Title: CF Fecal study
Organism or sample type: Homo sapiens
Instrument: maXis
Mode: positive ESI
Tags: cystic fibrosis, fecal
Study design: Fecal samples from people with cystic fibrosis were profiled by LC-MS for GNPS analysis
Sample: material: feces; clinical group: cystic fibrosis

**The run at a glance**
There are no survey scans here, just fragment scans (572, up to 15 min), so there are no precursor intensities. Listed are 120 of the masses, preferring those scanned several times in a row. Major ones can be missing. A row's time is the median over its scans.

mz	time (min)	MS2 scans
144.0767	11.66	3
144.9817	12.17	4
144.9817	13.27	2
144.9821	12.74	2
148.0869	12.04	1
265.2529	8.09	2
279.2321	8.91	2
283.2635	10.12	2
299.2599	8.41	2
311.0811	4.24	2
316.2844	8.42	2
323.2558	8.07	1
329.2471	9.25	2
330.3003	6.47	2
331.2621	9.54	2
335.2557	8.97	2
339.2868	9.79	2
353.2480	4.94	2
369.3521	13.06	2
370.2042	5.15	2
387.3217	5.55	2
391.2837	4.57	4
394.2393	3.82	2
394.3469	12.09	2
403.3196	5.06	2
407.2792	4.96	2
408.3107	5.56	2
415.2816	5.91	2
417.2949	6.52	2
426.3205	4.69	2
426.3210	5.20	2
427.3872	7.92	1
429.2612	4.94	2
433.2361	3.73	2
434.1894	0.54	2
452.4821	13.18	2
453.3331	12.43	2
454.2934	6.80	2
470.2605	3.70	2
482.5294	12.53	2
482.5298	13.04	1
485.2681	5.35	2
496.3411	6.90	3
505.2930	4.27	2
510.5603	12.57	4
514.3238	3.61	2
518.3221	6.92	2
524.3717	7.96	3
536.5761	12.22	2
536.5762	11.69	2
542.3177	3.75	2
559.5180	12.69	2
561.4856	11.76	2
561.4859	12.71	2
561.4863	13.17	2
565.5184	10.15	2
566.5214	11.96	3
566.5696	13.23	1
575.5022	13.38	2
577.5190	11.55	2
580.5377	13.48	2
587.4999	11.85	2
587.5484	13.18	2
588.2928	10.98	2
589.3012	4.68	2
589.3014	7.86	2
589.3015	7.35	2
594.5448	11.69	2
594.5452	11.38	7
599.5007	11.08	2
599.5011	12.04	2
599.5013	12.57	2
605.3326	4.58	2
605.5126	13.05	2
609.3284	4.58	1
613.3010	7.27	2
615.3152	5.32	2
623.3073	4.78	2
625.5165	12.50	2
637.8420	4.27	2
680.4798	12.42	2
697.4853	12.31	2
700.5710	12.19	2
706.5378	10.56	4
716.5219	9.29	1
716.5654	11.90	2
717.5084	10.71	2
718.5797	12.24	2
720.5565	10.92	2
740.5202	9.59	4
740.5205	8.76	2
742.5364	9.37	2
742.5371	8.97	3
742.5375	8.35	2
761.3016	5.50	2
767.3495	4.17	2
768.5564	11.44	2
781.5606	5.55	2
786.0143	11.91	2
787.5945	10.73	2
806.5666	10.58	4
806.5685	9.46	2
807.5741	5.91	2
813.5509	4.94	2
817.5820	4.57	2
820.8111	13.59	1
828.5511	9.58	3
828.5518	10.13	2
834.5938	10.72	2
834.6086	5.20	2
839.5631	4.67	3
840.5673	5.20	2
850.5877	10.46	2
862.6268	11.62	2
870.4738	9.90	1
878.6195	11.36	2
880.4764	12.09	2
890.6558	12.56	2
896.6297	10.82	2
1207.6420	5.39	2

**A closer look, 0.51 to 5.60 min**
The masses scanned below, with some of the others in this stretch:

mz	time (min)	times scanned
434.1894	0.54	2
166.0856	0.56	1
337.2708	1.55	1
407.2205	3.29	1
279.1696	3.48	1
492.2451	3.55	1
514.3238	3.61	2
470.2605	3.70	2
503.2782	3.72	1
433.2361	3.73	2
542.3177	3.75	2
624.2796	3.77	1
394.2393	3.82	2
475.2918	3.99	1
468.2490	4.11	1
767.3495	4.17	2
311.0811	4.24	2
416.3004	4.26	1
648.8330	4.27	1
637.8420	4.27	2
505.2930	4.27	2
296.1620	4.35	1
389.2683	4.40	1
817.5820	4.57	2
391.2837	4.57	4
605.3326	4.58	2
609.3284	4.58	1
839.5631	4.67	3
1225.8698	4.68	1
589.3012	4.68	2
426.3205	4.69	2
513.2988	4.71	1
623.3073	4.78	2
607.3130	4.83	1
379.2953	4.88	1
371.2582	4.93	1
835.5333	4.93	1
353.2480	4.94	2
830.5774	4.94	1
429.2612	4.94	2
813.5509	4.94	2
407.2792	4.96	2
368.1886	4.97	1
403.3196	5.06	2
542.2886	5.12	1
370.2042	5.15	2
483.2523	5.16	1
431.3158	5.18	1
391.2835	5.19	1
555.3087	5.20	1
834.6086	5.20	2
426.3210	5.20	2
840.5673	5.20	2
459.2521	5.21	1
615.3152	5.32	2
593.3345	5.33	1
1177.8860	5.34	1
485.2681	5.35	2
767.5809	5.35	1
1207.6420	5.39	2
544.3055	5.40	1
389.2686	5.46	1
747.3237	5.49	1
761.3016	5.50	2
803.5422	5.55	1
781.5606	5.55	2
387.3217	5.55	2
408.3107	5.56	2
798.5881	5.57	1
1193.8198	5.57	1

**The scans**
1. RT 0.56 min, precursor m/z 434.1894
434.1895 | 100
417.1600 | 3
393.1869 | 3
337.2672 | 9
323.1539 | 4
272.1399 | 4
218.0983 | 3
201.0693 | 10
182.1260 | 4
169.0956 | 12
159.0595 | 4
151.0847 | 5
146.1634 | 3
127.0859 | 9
Neutral losses: NH3 to 417.1600. Formula: undetermined. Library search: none.

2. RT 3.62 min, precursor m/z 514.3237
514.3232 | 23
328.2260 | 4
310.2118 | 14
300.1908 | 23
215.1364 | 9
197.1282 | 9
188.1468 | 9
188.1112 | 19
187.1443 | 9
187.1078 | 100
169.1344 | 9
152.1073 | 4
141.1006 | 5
C24H44N5O7+; most likely C24H43N5O7 as [M+H]+. No structure assigned.
Annotated peaks: 514.3232: C24H44N5O7+ precursor; 328.2260: C21H30NO2+; 310.2118: C16H28N3O3+; 300.1908: C14H26N3O4+; 197.1282: C10H17N2O2+; 187.1443: C9H19N2O2+; 187.1078: C8H15N2O3+; 152.1073: C9H14NO+

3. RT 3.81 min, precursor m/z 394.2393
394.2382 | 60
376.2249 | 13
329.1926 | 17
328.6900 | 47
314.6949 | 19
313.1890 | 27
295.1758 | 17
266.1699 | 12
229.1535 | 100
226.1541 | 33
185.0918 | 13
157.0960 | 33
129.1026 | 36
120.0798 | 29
By mass alone: 129.1026 C6H13N2O+, 120.0798 C8H10N+. Formula: undetermined. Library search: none.

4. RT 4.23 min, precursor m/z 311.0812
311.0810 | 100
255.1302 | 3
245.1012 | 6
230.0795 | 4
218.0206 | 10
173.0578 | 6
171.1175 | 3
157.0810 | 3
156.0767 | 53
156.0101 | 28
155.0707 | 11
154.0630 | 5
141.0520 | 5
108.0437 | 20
[M+H]+ of C12H14N4O4S, probably Sulfadimethoxine, COc1cc(NS(=O)(=O)c2ccc(N)cc2)nc(OC)n1. Class: Benzene and substituted derivatives.
Chance of each structure for C12H14N4O4S [M+H]+: Sulfadimethoxine, COc1cc(NS(=O)(=O)c2ccc(N)cc2)nc(OC)n1 0.77; sulphamoprine, COc1cc(OC)nc(NS(=O)(=O)c2ccc(N)cc2)n1 0.09; Sulfadoxine, COc1ncnc(NS(=O)(=O)c2ccc(N)cc2)c1OC 0.05; not listed 0.09
Annotated peaks: 311.0810: C12H15N4O4S+ precursor; 245.1012: C12H13N4O2+ (loss of H2O2S); 173.0578: C9H7N3O+•; 156.0767: C6H10N3O2+ from *Nc1cc(OC)nc(OC)n1; 156.0101: C6H6NO2S+ from *S(=O)(=O)c1ccc(N)cc1; 155.0707: C8H11O3+; 108.0437: C6H6NO+

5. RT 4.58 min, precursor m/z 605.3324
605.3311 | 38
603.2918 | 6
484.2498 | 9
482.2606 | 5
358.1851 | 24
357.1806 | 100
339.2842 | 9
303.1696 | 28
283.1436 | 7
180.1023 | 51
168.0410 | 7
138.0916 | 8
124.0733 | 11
C34H45N4O6+; most likely C34H44N4O6 as [M+H]+. No structure assigned. Class: Tetrapyrroles and derivatives. A better scan would help confirm this.
Chance of each structure for C34H44N4O6 [M+H]+: C=CC1=C(C)C(Cc2[nH]c(CC3N=C(CC4NC(=O)C(C)C4=CC)C(C)=C3CCC(=O)O)c(CCC(=O)OC)c2C)NC1=O 0.10; not listed 0.90
Annotated peaks: 605.3311: C34H45N4O6+ precursor; 484.2498: C31H34NO4+; 482.2606: C27H36N3O5+; 357.1806: C20H25N2O4+; 303.1696: C17H23N2O3+; 283.1436: C17H19N2O2+; 180.1023: C10H14NO2+; 138.0916: C8H12NO+; 124.0733: C5H8N4+•

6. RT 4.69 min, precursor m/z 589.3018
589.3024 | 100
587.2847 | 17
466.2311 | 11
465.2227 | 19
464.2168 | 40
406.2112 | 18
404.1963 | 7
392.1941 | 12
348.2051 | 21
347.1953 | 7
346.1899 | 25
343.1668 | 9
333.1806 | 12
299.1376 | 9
C33H41N4O6+; most likely C33H40N4O6 as [M+H]+. No structure assigned. Class: Tetrapyrroles and derivatives.
Chance of each structure for C33H40N4O6 [M+H]+: CC=C1C(=CC2=NC(=Cc3[nH]c(CC4NC(=O)C(CC)=C4C)c(C)c3CCC(=O)O)C(CCC(=O)O)=C2C)NC(=O)C1C (in silico) 0.10; not listed 0.90
Annotated peaks: 589.3024: C33H41N4O6+ precursor; 466.2311: C26H32N3O5+; 464.2168: C26H30N3O5+; 406.2112: C24H28N3O3+; 404.1963: C24H26N3O3+; 392.1941: C23H26N3O3+; 348.2051: C22H26N3O+; 346.1899: C22H24N3O+; 333.1806: C18H25N2O4+; 299.1376: C17H19N2O3+

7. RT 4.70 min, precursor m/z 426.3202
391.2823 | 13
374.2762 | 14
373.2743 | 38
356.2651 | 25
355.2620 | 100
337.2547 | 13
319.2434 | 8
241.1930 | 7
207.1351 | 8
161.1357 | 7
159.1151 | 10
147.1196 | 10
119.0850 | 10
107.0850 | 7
Likely cholic acid, CC(CCC(=O)O)C1CCC2C3C(O)CC4CC(O)CCC4(C)C3CC(O)C12C or a close isomer (C24H40O5, [M+NH4]+). Class: Steroids and steroid derivatives. A better scan would help confirm this.
Chance of each structure for C24H40O5 [M+NH4]+: cholic acid, CC(CCC(=O)O)C1CCC2C3C(O)CC4CC(O)CCC4(C)C3CC(O)C12C 0.20; Muricholic acid, CC(CCC(=O)O)C1CCC2C3C(O)C(O)C4CC(O)CCC4(C)C3CCC12C 0.09; 1,3,12-Trihydroxycholan-24-oic acid, CC(CCC(=O)O)C1CCC2C3CCC4CC(O)CC(O)C4(C)C3CC(O)C12C 0.03; 6a,12a-Dihydroxylithocholic acid, CC(CCC(=O)O)C1CCC2C3CC(O)C4CC(O)CCC4(C)C3CC(O)C12C 0.03; not listed 0.65
Annotated peaks: 391.2823: C24H39O4+ (loss of H2O + NH3); 373.2743: C24H37O3+ (loss of 2 H2O + NH3); 355.2620: C24H35O2+; 119.0850: C9H11+; 107.0850: C8H11+

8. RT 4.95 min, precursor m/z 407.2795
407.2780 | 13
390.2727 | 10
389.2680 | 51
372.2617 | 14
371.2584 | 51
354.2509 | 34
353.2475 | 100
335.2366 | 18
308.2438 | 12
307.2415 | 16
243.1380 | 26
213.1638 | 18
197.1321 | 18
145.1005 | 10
[M+H]+ of C24H38O5. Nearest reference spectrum 3-alpha-7-beta-12-keto, CC(CCC(=O)O)C1CCC2C3C(O)CC4CC(O)CCC4(C)C3CC(=O)C12C; the fit is partial, so an isomer is as likely. Compound class: Steroids and steroid derivatives.
Annotated peaks: 407.2780: C24H39O5+ precursor; 389.2680: C24H37O4+ (loss of H2O); 371.2584: C24H35O3+ (loss of 2 H2O); 353.2475: C24H33O2+ (loss of 3 H2O); 335.2366: C24H31O+; 307.2415: C23H31+; 213.1638: C16H21+; 197.1321: C15H17+; 145.1005: C11H13+

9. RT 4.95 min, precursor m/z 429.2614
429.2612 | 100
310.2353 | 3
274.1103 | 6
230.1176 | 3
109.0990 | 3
Appears at about the same time as scan 8, and together they fit one molecule, C24H38O5, as [M+H]+ there and [M+Na]+ here. The ion is then C24H38NaO5+.

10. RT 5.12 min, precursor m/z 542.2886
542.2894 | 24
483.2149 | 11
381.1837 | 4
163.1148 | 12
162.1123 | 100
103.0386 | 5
Neutral losses: C3H9N to 483.2149. By mass alone: 162.1123 C7H16NO3+. Formula: undetermined. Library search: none.

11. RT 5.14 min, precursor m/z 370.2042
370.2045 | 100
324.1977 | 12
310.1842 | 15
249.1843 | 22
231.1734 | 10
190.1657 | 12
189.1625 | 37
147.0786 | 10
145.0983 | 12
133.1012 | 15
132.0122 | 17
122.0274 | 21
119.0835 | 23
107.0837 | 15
The ion is C19H32NO4S+. A better scan would help confirm this.

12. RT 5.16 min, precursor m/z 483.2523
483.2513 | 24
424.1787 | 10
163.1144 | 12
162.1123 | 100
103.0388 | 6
By mass alone: 162.1123 C7H16NO3+, 103.0388 C4H7O3+. Formula: undetermined. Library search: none.

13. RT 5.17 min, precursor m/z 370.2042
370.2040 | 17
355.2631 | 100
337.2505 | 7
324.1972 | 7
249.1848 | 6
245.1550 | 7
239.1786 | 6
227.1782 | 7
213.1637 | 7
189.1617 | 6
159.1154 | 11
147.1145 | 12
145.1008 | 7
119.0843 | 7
The ion is C19H32NO4S+. A better scan would help confirm this. Much of the strong signal is not assigned to this ion.

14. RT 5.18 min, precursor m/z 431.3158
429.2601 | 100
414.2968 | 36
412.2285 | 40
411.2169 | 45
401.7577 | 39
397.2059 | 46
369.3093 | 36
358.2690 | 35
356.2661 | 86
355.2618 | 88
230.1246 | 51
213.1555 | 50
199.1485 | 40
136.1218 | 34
Ion formula probably C27H43O4+.

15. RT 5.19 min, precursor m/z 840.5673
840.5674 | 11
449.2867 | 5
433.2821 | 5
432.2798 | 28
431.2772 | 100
Ion formula probably C48H80NaO10+. The selected precursor is its M+1 isotope peak.

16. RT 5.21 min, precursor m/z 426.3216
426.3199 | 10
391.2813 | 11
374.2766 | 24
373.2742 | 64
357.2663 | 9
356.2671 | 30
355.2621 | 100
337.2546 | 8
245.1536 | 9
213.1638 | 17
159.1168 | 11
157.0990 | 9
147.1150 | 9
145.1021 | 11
Likely cholic acid, CC(CCC(=O)O)C1CCC2C3C(O)CC4CC(O)CCC4(C)C3CC(O)C12C or a close isomer (C24H40O5, [M+NH4]+). Class: Steroids and steroid derivatives. A better scan would help confirm this.
Chance of each structure for C24H40O5 [M+NH4]+: cholic acid, CC(CCC(=O)O)C1CCC2C3C(O)CC4CC(O)CCC4(C)C3CC(O)C12C 0.33; Muricholic acid, CC(CCC(=O)O)C1CCC2C3C(O)C(O)C4CC(O)CCC4(C)C3CCC12C 0.14; 1,3,12-Trihydroxycholan-24-oic acid, CC(CCC(=O)O)C1CCC2C3CCC4CC(O)CC(O)C4(C)C3CC(O)C12C 0.04; avicholic acid, CC(CCC(=O)O)C1C(O)CC2C3C(O)CC4CC(O)CCC4(C)C3CCC21C 0.04; 6a,12a-Dihydroxylithocholic acid, CC(CCC(=O)O)C1CCC2C3CC(O)C4CC(O)CCC4(C)C3CC(O)C12C 0.03; not listed 0.42
Annotated peaks: 426.3199: C24H44NO5+ precursor; 391.2813: C24H39O4+ (loss of H2O + NH3); 373.2742: C24H37O3+ (loss of 2 H2O + NH3); 355.2621: C24H35O2+; 213.1638: C16H21+; 159.1168: C12H15+

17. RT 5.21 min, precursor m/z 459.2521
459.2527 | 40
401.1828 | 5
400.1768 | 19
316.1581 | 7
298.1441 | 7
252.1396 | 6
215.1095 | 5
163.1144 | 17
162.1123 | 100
Neutral losses: C3H9N to 400.1768. By mass alone: 162.1123 C7H16NO3+. Tentative formulas, best first: C22H39N2O6S+, score 0.20. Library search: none.

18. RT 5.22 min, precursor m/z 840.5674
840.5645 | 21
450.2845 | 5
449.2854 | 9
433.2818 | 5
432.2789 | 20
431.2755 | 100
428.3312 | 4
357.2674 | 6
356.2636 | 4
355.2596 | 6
Ion formula probably C48H80NaO10+. The selected precursor is its M+1 isotope peak.

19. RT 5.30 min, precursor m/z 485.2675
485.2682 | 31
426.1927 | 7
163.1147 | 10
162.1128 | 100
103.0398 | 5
By mass alone: 162.1128 C7H16NO3+. Tentative formulas, best first: C24H41N2O6S+, score 0.12. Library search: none.

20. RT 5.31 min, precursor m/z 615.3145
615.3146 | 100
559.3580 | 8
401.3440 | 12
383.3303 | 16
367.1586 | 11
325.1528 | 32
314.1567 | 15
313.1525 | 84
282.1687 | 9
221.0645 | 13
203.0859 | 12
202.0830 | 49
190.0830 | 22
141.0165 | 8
Tentatively Urobilinogen, CCC1=C(C)C(Cc2[nH]c(Cc3[nH]c(CC4NC(=O)C(C)=C4CC)c(C)c3CCC(=O)O)c(CCC(=O)O)c2C)NC1=O (C33H44N4O6, [M+Na]+). Class: Tetrapyrroles and derivatives.
Chance of each structure for C33H44N4O6 [M+Na]+: Urobilinogen, CCC1=C(C)C(Cc2[nH]c(Cc3[nH]c(CC4NC(=O)C(C)=C4CC)c(C)c3CCC(=O)O)c(CCC(=O)O)c2C)NC1=O 0.69; CCC1=C(C)C(Cc2[nH]c(Cc3[nH]c(CC4NC(=O)C(CC)=C4C)c(C)c3CCC(=O)O)c(CCC(=O)O)c2C)NC1=O 0.08; not listed 0.23
Annotated peaks: 615.3146: C33H44N4NaO6+ precursor; 282.1687: C15H24NO4+; 221.0645: C7H10N4NaO3+; 190.0830: C9H13NNaO2+

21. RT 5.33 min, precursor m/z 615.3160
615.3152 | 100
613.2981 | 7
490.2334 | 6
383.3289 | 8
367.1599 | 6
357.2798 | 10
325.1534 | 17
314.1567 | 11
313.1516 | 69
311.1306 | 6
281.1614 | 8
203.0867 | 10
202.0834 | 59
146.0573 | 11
[M+Na]+ of C33H44N4O6, probably Urobilinogen, CCC1=C(C)C(Cc2[nH]c(Cc3[nH]c(CC4NC(=O)C(C)=C4CC)c(C)c3CCC(=O)O)c(CCC(=O)O)c2C)NC1=O. Class: Tetrapyrroles and derivatives.
Chance of each structure for C33H44N4O6 [M+Na]+: Urobilinogen, CCC1=C(C)C(Cc2[nH]c(Cc3[nH]c(CC4NC(=O)C(C)=C4CC)c(C)c3CCC(=O)O)c(CCC(=O)O)c2C)NC1=O 0.70; CCC1=C(C)C(Cc2[nH]c(Cc3[nH]c(CC4NC(=O)C(CC)=C4C)c(C)c3CCC(=O)O)c(CCC(=O)O)c2C)NC1=O 0.08; not listed 0.22
Annotated peaks: 615.3152: C33H44N4NaO6+ precursor; 357.2798: C24H37O2+; 311.1306: C11H20N4NaO5+; 202.0834: C10H13NNaO2+; 146.0573: C7H9NNaO+

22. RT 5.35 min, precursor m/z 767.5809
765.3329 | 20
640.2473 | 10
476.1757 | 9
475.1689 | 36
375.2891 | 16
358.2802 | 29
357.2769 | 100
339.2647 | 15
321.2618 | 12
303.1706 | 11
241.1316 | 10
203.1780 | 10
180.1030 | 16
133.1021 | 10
[M+H]+ of C48H78O7; a weak lead is CC(CCC(=O)OC1CCC2(C)C(CCC3C2CC(O)C2(C)C(C(C)CCC(=O)O)CCC32)C1)C1CCC2C3CCC4CC(O)CCC4(C)C3CC(O)C12C or something close to it.

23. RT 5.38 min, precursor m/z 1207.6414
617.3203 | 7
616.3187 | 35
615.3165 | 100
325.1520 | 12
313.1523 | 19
Comes out with scan 21, and the two masses fit one molecule, C33H44N4O6, as [M+Na]+ there and [2M+Na]+ here. So this ion is probably C66H88N8NaO12+.

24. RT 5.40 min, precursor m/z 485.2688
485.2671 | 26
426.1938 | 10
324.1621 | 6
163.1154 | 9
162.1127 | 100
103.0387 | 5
Neutral losses: C3H9N to 426.1938. By mass alone: 162.1127 C7H16NO3+. Formula: undetermined. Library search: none.

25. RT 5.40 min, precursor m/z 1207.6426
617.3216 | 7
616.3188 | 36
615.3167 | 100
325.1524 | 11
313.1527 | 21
Comes out with scan 21, and together they fit one molecule, C33H44N4O6, as [M+Na]+ there and [2M+Na]+ here. The ion is then C66H88N8NaO12+.

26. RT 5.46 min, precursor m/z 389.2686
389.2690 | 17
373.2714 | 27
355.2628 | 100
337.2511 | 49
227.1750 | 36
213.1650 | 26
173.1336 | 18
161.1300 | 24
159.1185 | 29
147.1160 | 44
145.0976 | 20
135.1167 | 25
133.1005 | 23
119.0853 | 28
The ion is C24H37O4+.

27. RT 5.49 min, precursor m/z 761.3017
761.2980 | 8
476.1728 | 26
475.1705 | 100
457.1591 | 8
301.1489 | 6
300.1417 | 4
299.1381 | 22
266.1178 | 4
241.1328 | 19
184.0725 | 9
C39H45N4O12+; most likely C39H44N4O12 as [M+H]+. No structure assigned. Class: Tetrapyrroles and derivatives.
Chance of each structure for C39H44N4O12 [M+H]+: Bilirubin glucuronide, C=CC1=C(C)C(=Cc2[nH]c(Cc3[nH]c(C=C4NC(=O)C(C)=C4C=C)c(C)c3CCC(=O)O)c(CCC(=O)OC3OC(C(=O)O)C(O)C(O)C3O)c2C)NC1=O 0.22; mono(glucosyluronic acid)bilirubin, C=CC1=C(C)C(=Cc2[nH]c(Cc3[nH]c(C=C4NC(=O)C(C)=C4C=C)c(C)c3CCC(=O)OC3OC(C(=O)O)C(O)C(O)C3O)c(CCC(=O)O)c2C)NC1=O 0.13; C=CC1=C(C)C(=Cc2[nH]c(Cc3[nH]c(C=C4NC(=O)C(C)=C4C=C)c(C)c3CCC(=O)O)c(CCC(=O)OC3C(O)OC(C(=O)O)C(O)C3O)c2C)NC1=O 0.12; C=CC1=C(C)C(=Cc2[nH]c(Cc3[nH]c(C=C4NC(=O)C(C)=C4C=C)c(C)c3CCC(=O)OC3C(O)C(O)OC(C(=O)O)C3O)c(CCC(=O)O)c2C)NC1=O 0.04; C=CC1=C(C)C(=Cc2[nH]c(Cc3[nH]c(C=C4NC(=O)C(C)=C4C=C)c(C)c3CCC(=O)O)c(CCC(=O)OC3C(O)C(O)OC(C(=O)O)C3O)c2C)NC1=O 0.03; not listed 0.46
Annotated peaks: 761.2980: C39H45N4O12+ precursor; 475.1705: C23H27N2O9+; 457.1591: C23H25N2O8+; 299.1381: C17H19N2O3+; 266.1178: C17H16NO2+; 241.1328: C15H17N2O+

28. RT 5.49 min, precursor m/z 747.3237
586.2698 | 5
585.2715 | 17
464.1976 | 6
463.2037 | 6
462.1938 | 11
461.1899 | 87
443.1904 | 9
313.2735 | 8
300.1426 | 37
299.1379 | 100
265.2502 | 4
[M+H]+ of C39H46N4O11; a weak lead is C=CC1=C(C)C(=Cc2[nH]c(Cc3[nH]c(C=C4NC(=O)C(C)=C4C=C)c(C)c3CCC(=O)OCC3OC(O)C(O)C(O)C3O)c(CCC(=O)O)c2C)NC1=O or something close to it.
Chance of each structure for C39H46N4O11 [M+H]+: C=CC1=C(C)C(=Cc2[nH]c(Cc3[nH]c(C=C4NC(=O)C(C)=C4C=C)c(C)c3CCC(=O)OCC3OC(O)C(O)C(O)C3O)c(CCC(=O)O)c2C)NC1=O 0.08; C=CC1=C(C)C(=Cc2[nH]c(Cc3[nH]c(C=C4NC(=O)C(C)=C4C=C)c(C)c3CCC(=O)O)c(CCC(=O)OC3OC(CO)C(O)C(O)C3O)c2C)NC1=O 0.08; C=CC1=C(C)C(=Cc2[nH]c(Cc3[nH]c(C=C4NC(=O)C(C)=C4C=C)c(C)c3CCC(=O)O)c(CCC(=O)OC3C(O)OC(CO)C(O)C3O)c2C)NC1=O (in silico) 0.03; not listed 0.81
Annotated peaks: 586.2698: C37H36N3O4+; 464.1976: C29H26N3O3+; 461.1899: C23H29N2O8+; 313.2735: C19H37O3+; 299.1379: C17H19N2O3+

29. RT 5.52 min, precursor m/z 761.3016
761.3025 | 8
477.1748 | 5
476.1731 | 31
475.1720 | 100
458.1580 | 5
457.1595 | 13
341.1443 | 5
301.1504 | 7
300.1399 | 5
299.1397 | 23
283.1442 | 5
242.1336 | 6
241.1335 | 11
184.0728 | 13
C39H45N4O12+; most likely C39H44N4O12 as [M+H]+. No structure assigned. Class: Tetrapyrroles and derivatives.
Chance of each structure for C39H44N4O12 [M+H]+: Bilirubin glucuronide, C=CC1=C(C)C(=Cc2[nH]c(Cc3[nH]c(C=C4NC(=O)C(C)=C4C=C)c(C)c3CCC(=O)O)c(CCC(=O)OC3OC(C(=O)O)C(O)C(O)C3O)c2C)NC1=O 0.22; mono(glucosyluronic acid)bilirubin, C=CC1=C(C)C(=Cc2[nH]c(Cc3[nH]c(C=C4NC(=O)C(C)=C4C=C)c(C)c3CCC(=O)OC3OC(C(=O)O)C(O)C(O)C3O)c(CCC(=O)O)c2C)NC1=O 0.13; C=CC1=C(C)C(=Cc2[nH]c(Cc3[nH]c(C=C4NC(=O)C(C)=C4C=C)c(C)c3CCC(=O)O)c(CCC(=O)OC3C(O)OC(C(=O)O)C(O)C3O)c2C)NC1=O 0.12; C=CC1=C(C)C(=Cc2[nH]c(Cc3[nH]c(C=C4NC(=O)C(C)=C4C=C)c(C)c3CCC(=O)OC3C(O)C(O)OC(C(=O)O)C3O)c(CCC(=O)O)c2C)NC1=O 0.04; C=CC1=C(C)C(=Cc2[nH]c(Cc3[nH]c(C=C4NC(=O)C(C)=C4C=C)c(C)c3CCC(=O)O)c(CCC(=O)OC3C(O)C(O)OC(C(=O)O)C3O)c2C)NC1=O 0.03; not listed 0.46
Annotated peaks: 761.3025: C39H45N4O12+ precursor; 458.1580: C27H24NO6+; 457.1595: C23H25N2O8+; 300.1399: C9H22N3O8+; 299.1397: C17H19N2O3+; 283.1442: C17H19N2O2+; 242.1336: C7H20N3O6+; 241.1335: C15H17N2O+

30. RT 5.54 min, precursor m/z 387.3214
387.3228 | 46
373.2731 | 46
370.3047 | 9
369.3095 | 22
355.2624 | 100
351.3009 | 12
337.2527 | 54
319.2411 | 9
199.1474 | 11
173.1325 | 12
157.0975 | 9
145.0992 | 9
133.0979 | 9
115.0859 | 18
Neutral losses: H2O to 369.3095, 2 H2O to 351.3009. By mass alone: 173.1325 C13H17+, 115.0859 C5H11N2O+. Formula: undetermined. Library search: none.

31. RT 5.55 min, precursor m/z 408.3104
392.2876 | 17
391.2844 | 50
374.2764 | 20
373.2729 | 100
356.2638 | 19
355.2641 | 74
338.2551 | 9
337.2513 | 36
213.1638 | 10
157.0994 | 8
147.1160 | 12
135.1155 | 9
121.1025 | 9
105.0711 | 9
Likely 3a,7k-chenodeoxy-cholic-acid, CC(CCC(=O)O)C1CCC2C3C(=O)CC4CC(O)CCC4(C)C3CCC12C or a close isomer (C24H38O4, [M+NH4]+). Class: Steroids and steroid derivatives.
Chance of each structure for C24H38O4 [M+NH4]+: 3a,7k-chenodeoxy-cholic-acid, CC(CCC(=O)O)C1CCC2C3C(=O)CC4CC(O)CCC4(C)C3CCC12C 0.46; CC(CCC(=O)O)C1CCC2C3CC(=O)C4CC(O)CCC4(C)C3CCC12C 0.16; 3beta-Hydroxy-11-oxo-5beta-cholan-24-oic Acid, CC(CCC(=O)O)C1CCC2C3CCC4CC(O)CCC4(C)C3C(=O)CC12C 0.15; 12alpha-hydroxy-3-oxo-5beta-cholan-24-oate, CC(CCC(=O)O)C1CCC2C3CCC4CC(=O)CCC4(C)C3CC(O)C12C 0.08; not listed 0.15
Annotated peaks: 391.2844: C24H39O4+ (loss of NH3); 373.2729: C24H37O3+ (loss of H2O + NH3); 355.2641: C24H35O2+ (loss of 2 H2O + NH3); 337.2513: C24H33O+; 213.1638: C16H21+; 147.1160: C11H15+; 135.1155: C10H15+

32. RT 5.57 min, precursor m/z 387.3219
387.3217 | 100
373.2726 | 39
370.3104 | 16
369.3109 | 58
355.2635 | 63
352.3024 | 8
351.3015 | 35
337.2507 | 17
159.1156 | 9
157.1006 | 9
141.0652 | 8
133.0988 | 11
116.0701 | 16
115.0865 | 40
Ion formula probably C21H43N2O4+. A better scan would help confirm this.
Annotated peaks: 387.3217: C21H43N2O4+ precursor; 369.3109: C21H41N2O3+ (loss of H2O); 351.3015: C21H39N2O2+ (loss of 2 H2O); 159.1156: C12H15+; 157.1006: C12H13+; 141.0652: C6H9N2O2+; 116.0701: C5H10NO2+; 115.0865: C5H11N2O+

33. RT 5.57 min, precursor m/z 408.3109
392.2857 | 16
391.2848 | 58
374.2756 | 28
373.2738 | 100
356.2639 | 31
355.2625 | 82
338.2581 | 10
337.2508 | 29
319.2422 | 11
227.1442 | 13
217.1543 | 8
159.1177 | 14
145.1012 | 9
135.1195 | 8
Likely 3a,7k-chenodeoxy-cholic-acid, CC(CCC(=O)O)C1CCC2C3C(=O)CC4CC(O)CCC4(C)C3CCC12C or a close isomer (C24H38O4, [M+NH4]+). Class: Steroids and steroid derivatives.
Chance of each structure for C24H38O4 [M+NH4]+: 3a,7k-chenodeoxy-cholic-acid, CC(CCC(=O)O)C1CCC2C3C(=O)CC4CC(O)CCC4(C)C3CCC12C 0.46; CC(CCC(=O)O)C1CCC2C3CC(=O)C4CC(O)CCC4(C)C3CCC12C 0.16; 3beta-Hydroxy-11-oxo-5beta-cholan-24-oic Acid, CC(CCC(=O)O)C1CCC2C3CCC4CC(O)CCC4(C)C3C(=O)CC12C 0.15; 12alpha-hydroxy-3-oxo-5beta-cholan-24-oate, CC(CCC(=O)O)C1CCC2C3CCC4CC(=O)CCC4(C)C3CC(O)C12C 0.08; not listed 0.15
Annotated peaks: 391.2848: C24H39O4+ (loss of NH3); 373.2738: C24H37O3+ (loss of H2O + NH3); 355.2625: C24H35O2+ (loss of 2 H2O + NH3); 337.2508: C24H33O+; 319.2422: C24H31+; 145.1012: C11H13+

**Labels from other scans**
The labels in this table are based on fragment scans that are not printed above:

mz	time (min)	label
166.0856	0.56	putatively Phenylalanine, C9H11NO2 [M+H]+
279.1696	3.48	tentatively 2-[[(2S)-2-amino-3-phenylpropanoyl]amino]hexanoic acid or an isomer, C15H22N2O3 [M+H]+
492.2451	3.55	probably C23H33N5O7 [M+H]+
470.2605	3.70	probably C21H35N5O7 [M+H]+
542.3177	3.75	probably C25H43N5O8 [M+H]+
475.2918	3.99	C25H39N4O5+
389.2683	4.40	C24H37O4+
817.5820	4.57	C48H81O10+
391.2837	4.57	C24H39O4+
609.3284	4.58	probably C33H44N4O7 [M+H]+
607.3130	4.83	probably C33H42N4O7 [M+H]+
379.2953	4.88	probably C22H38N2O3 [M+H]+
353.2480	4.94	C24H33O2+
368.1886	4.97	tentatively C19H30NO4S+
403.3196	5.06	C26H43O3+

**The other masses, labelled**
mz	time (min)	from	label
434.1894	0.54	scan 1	no label
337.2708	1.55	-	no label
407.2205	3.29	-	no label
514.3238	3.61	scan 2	probably C24H43N5O7 [M+H]+
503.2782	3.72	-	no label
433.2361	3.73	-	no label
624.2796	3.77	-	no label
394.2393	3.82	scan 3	no label
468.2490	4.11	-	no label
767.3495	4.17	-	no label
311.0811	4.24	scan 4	likely Sulfadimethoxine, C12H14N4O4S [M+H]+, often an added standard
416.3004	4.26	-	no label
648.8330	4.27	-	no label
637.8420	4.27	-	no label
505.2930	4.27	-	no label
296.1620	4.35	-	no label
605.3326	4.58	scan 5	probably C34H44N4O6 [M+H]+
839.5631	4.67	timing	probably [2M+Na]+ of the molecule that gives 426.3205 (likely cholic acid or an isomer)
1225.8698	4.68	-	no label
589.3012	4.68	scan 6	probably C33H40N4O6 [M+H]+
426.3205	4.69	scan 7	likely cholic acid or an isomer, C24H40O5 [M+NH4]+
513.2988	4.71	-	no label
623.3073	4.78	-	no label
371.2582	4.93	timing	probably [M+H-2H2O]+ of the molecule that gives 407.2792 (tentatively 3-alpha-7-beta-12-keto or an isomer)
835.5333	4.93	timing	probably [2M+Na]+ of the molecule that gives 407.2792 (tentatively 3-alpha-7-beta-12-keto or an isomer)
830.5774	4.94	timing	probably [2M+NH4]+ of the molecule that gives 407.2792 (tentatively 3-alpha-7-beta-12-keto or an isomer)
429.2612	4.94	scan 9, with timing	probably [M+Na]+ of the molecule that gives 407.2792 (tentatively 3-alpha-7-beta-12-keto or an isomer)
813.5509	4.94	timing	probably [2M+H]+ of the molecule that gives 407.2792 (tentatively 3-alpha-7-beta-12-keto or an isomer)
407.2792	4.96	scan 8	tentatively 3-alpha-7-beta-12-keto or an isomer, C24H38O5 [M+H]+
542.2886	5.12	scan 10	no label
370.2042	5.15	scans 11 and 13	probably C19H32NO4S+
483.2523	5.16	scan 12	no label
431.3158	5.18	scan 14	tentatively C27H43O4+
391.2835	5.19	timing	probably [M+H-H2O]+ of the molecule that gives 426.3210 (likely cholic acid or an isomer)
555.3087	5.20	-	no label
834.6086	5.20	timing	probably [2M+NH4]+ of the molecule that gives 426.3210 (likely cholic acid or an isomer)
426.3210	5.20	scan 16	likely cholic acid or an isomer, C24H40O5 [M+NH4]+
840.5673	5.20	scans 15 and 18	perhaps an isotope peak of C48H80NaO10+
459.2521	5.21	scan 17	no label
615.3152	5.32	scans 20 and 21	likely Urobilinogen, C33H44N4O6 [M+Na]+
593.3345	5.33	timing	probably [M+H]+ of the molecule that gives 615.3152 (likely Urobilinogen)
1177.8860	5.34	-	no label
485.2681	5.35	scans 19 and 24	no label
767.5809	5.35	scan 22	tentatively CC(CCC(=O)OC1CCC2(C)C(CCC3C2CC(O)C2(C)C(C(C)CCC(=O)O)CCC32)C1)C1CCC2C3CCC4CC(O)CCC4(C)C3CC(O)C12C or an isomer, C48H78O7 [M+H]+
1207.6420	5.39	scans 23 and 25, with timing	probably [2M+Na]+ of the molecule that gives 615.3152 (likely Urobilinogen)
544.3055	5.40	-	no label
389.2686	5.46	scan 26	probably C24H37O4+
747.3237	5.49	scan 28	tentatively C=CC1=C(C)C(=Cc2[nH]c(Cc3[nH]c(C=C4NC(=O)C(C)=C4C=C)c(C)c3CCC(=O)OCC3OC(O)C(O)C(O)C3O)c(CCC(=O)O)c2C)NC1=O or an isomer, C39H46N4O11 [M+H]+
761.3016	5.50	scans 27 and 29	probably C39H44N4O12 [M+H]+
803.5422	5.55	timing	probably [2M+Na]+ of the molecule that gives 408.3107 (likely 3a,7k-chenodeoxy-cholic-acid or an isomer)
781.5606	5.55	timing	probably [2M+H]+ of the molecule that gives 408.3107 (likely 3a,7k-chenodeoxy-cholic-acid or an isomer)
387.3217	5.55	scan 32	tentatively C21H43N2O4+
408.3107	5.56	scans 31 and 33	likely 3a,7k-chenodeoxy-cholic-acid or an isomer, C24H38O4 [M+NH4]+
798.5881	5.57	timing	probably [2M+NH4]+ of the molecule that gives 408.3107 (likely 3a,7k-chenodeoxy-cholic-acid or an isomer)
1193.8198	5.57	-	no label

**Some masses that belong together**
- At 4.69 min, 2 masses probably come from one molecule, likely cholic acid or an isomer (C24H40O5): 426.3205 [M+NH4]+ and 839.5631 [2M+Na]+.
- At 4.96 min, 6 masses probably come from one molecule, tentatively 3-alpha-7-beta-12-keto or an isomer (C24H38O5): 407.2792 [M+H]+, 429.2612 [M+Na]+, 371.2582 [M+H-2H2O]+, 813.5509 [2M+H]+, 835.5333 [2M+Na]+ and 830.5774 [2M+NH4]+.
- At 5.20 min, 3 masses probably come from one molecule, likely cholic acid or an isomer (C24H40O5): 426.3210 [M+NH4]+, 391.2835 [M+H-H2O]+ and 834.6086 [2M+NH4]+.
- At 5.32 min, 3 masses probably come from one molecule, likely Urobilinogen (C33H44N4O6): 615.3152 [M+Na]+, 593.3345 [M+H]+ and 1207.6420 [2M+Na]+.
- At 5.56 min, 4 masses probably come from one molecule, likely 3a,7k-chenodeoxy-cholic-acid or an isomer (C24H38O4): 408.3107 [M+NH4]+, 781.5606 [2M+H]+, 803.5422 [2M+Na]+ and 798.5881 [2M+NH4]+.